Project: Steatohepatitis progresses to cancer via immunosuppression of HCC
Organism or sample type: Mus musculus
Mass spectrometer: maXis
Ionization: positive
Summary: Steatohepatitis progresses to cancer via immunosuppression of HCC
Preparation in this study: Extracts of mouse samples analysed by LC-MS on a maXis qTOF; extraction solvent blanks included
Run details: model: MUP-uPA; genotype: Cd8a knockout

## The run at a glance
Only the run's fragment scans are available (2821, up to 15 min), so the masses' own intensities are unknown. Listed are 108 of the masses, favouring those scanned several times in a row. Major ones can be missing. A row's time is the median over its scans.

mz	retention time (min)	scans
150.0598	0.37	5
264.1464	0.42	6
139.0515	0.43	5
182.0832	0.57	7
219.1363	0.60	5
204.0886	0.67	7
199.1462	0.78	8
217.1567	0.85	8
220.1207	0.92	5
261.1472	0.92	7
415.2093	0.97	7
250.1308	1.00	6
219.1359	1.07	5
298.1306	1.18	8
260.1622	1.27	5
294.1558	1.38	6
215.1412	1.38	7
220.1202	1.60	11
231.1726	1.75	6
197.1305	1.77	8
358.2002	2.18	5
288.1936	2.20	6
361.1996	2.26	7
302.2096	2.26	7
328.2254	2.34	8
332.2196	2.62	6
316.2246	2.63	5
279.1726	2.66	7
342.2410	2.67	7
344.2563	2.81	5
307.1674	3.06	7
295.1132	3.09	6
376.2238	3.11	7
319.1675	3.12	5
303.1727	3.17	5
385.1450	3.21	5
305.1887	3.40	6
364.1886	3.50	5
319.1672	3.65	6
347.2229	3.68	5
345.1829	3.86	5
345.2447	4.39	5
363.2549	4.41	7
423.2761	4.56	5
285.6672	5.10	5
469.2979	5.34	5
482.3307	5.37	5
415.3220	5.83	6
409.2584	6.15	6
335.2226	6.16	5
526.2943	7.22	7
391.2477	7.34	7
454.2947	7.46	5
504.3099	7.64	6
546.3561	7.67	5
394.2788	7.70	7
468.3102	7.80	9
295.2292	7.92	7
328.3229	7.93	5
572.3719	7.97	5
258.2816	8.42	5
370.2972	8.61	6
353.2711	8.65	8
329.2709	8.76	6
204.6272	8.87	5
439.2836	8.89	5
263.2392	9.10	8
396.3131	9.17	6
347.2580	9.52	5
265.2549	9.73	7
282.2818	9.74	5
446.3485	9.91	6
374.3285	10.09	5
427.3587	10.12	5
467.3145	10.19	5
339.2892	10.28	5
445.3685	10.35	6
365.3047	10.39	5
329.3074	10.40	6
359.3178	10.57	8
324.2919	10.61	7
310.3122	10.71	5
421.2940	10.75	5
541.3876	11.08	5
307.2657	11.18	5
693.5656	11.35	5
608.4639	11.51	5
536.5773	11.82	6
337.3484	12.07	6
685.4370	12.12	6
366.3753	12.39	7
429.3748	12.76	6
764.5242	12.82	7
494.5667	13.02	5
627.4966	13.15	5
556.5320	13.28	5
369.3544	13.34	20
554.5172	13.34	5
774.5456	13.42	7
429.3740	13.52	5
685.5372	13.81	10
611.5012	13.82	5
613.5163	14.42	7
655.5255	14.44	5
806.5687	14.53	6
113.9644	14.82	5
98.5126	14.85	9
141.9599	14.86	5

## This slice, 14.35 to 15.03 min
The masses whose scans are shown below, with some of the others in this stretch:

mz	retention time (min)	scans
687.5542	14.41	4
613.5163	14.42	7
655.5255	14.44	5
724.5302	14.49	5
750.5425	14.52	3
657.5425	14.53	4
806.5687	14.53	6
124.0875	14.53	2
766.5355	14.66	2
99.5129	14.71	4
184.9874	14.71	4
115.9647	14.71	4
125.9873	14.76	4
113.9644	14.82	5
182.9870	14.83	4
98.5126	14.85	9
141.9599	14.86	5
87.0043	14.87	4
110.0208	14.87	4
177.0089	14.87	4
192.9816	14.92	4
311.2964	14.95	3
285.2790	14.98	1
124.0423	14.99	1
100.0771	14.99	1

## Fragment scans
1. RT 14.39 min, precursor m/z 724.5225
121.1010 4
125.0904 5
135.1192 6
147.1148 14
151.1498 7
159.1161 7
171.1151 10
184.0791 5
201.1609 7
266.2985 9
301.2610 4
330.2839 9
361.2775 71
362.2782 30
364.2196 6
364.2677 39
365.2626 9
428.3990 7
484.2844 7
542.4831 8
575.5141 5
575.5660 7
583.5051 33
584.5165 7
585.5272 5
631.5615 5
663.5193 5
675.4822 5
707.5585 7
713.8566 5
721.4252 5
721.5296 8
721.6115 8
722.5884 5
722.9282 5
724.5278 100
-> Best ion formula, uncertain: C41H75NO7P+. This scan alone may not settle the call. (p = 0.74).
Peaks: 724.5278: C41H75NO7P+ (precursor) | 675.4822: C40H68O6P+ | 585.5272: C39H69O3+ (loss of C2H6NO4P) | 584.5165: C35H71NO3P+ (loss of C6H4O4) | 484.2844: C25H43NO6P+ | 361.2775: C23H37O3+ | 330.2839: C22H36NO+ | 184.0791: C12H10NO+ | 159.1161: C12H15+ | 151.1498: C11H19+ | 135.1192: C10H15+ | 121.1010: C9H13+

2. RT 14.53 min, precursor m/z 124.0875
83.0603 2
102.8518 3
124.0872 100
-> The ion is C6H10N3+. This scan alone may not settle the call.

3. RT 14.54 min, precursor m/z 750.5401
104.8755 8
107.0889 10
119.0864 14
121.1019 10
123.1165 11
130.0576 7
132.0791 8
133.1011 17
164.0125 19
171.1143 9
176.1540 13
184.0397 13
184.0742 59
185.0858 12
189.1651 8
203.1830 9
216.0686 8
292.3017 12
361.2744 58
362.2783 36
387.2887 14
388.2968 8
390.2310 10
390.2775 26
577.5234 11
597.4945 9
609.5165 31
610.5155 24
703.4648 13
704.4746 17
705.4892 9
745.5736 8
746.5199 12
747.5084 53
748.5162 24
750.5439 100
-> Best ion formula, uncertain: C43H77NO7P+. This scan alone may not settle the call. (p = 0.79).
Peaks: 750.5439: C43H77NO7P+ (precursor) | 705.4892: C41H70O7P+ (loss of C2H7N) | 577.5234: C37H69O4+ (loss of C6H8NO3P) | 388.2968: C21H43NO3P+ | 387.2887: C25H39O3+ | 361.2744: C23H37O3+ | 292.3017: C20H38N+ | 216.0686: C12H10NO3+ | 203.1830: C15H23+ | 189.1651: C14H21+ | 184.0742: C5H15NO4P+ | 133.1011: C10H13+ | 123.1165: C9H15+ | 121.1019: C9H13+ | 119.0864: C9H11+

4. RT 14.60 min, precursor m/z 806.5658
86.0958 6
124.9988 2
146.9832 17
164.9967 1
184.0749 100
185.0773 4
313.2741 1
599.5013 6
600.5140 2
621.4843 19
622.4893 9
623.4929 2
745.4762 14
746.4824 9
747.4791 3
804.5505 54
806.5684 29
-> Likely formula C46H80NO8P ([M+H]+, ion C46H81NO8P+). (p = 0.86). Likely class: Glycerophospholipids. This scan alone may not settle the call.
Peaks: 806.5684: C46H81NO8P+ (precursor) | 621.4843: C34H70O7P+ (loss of C12H11NO) | 86.0958: C5H12N+

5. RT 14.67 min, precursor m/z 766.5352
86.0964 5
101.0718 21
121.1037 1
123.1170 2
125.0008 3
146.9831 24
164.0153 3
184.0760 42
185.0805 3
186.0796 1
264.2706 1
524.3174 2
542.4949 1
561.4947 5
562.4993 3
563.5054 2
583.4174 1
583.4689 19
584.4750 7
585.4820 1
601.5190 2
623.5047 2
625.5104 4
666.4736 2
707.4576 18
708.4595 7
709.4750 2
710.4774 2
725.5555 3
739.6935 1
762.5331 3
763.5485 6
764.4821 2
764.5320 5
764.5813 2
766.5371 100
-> Best ion formula, uncertain: C41H78NNaO8P+. (p = 0.58).
Peaks: 766.5371: C41H78NNaO8P+ (precursor) | 710.4774: C37H70NNaO8P+ (loss of C4H8) | 709.4750: C38H71NaO8P+ (loss of C3H7N) | 146.9831: C2H5NaO4P+ | 86.0964: C5H12N+

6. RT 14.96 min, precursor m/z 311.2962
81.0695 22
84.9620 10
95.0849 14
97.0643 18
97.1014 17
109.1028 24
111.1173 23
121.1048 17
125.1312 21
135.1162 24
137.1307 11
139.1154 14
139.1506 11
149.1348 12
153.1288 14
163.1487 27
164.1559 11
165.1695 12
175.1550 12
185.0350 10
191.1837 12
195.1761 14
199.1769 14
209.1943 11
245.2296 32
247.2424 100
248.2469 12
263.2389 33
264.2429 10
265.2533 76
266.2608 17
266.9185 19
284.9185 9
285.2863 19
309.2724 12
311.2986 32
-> Likely the lipid FA 18:1 ethyl ester (C20H38O2, [M+H]+). (p = 0.87).
Peaks: 311.2986: C20H39O2+ (precursor) | 265.2533: C18H33O+ (loss of C2H6O) | 263.2389: C18H31O+ | 247.2424: C18H31+ | 245.2296: C18H29+ | 195.1761: C13H23O+ (loss of C7H16O) | 163.1487: C12H19+ | 153.1288: C10H17O+ (loss of C10H22O) | 149.1348: C11H17+ | 139.1506: C10H19+ (loss of C10H20O2) | 135.1162: C10H15+ | 111.1173: C8H15+ | 109.1028: C8H13+ | 97.1014: C7H13+ | 97.0643: C6H9O+ | 95.0849: C7H11+ | 81.0695: C6H9+

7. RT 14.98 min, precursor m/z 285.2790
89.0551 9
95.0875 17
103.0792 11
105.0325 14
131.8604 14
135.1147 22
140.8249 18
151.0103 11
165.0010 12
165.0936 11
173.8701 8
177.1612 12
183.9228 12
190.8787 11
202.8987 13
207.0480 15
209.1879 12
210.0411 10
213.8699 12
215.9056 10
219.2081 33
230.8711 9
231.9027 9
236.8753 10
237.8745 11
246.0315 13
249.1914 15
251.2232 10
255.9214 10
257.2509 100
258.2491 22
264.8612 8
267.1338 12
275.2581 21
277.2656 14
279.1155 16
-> [M+H]+ of C18H36O2; a weak lead is ethyl hexadecanoate, CCCCCCCCCCCCCCCC(=O)OCC or something close to it. Much of the strong signal is not assigned to this ion.

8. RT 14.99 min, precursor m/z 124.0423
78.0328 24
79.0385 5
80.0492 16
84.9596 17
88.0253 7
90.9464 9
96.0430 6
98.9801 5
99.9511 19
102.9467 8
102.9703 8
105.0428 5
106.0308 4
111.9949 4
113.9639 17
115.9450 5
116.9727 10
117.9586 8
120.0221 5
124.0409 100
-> Reads as inorganic or metal-containing ion. (p = 0.80)

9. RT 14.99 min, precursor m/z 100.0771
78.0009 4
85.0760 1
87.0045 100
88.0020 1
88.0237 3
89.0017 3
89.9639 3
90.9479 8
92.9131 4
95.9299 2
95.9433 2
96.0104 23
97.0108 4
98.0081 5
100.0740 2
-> Best ion formula, uncertain: C5H10NO+. Much of the strong signal is not assigned to this ion.

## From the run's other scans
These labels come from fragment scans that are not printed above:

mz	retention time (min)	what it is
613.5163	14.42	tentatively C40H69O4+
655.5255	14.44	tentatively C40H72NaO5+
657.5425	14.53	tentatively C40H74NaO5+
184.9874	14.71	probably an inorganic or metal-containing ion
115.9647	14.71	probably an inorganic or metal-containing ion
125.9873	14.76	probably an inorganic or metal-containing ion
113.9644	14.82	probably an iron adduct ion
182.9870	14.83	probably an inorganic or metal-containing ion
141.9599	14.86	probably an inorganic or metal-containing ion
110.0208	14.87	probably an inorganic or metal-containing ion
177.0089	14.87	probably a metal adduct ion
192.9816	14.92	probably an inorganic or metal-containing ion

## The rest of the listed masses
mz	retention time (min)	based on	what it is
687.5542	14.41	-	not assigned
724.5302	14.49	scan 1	tentatively C41H75NO7P+
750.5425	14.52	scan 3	tentatively C43H77NO7P+
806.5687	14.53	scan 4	probably C46H80NO8P [M+H]+
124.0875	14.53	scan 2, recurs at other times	probably C6H10N3+ (perhaps background, or a peak's tail)
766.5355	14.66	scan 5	tentatively C41H78NNaO8P+
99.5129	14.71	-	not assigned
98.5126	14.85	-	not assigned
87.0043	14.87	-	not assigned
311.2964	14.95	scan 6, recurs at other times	likely FA 18:1 ethyl ester, C20H38O2 [M+H]+ (perhaps background, or a peak's tail)
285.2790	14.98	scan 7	tentatively ethyl hexadecanoate or an isomer, C18H36O2 [M+H]+ (the spectrum may be mixed)
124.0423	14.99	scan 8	probably an inorganic or metal-containing ion
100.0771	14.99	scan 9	tentatively C5H10NO+ (the spectrum may be mixed)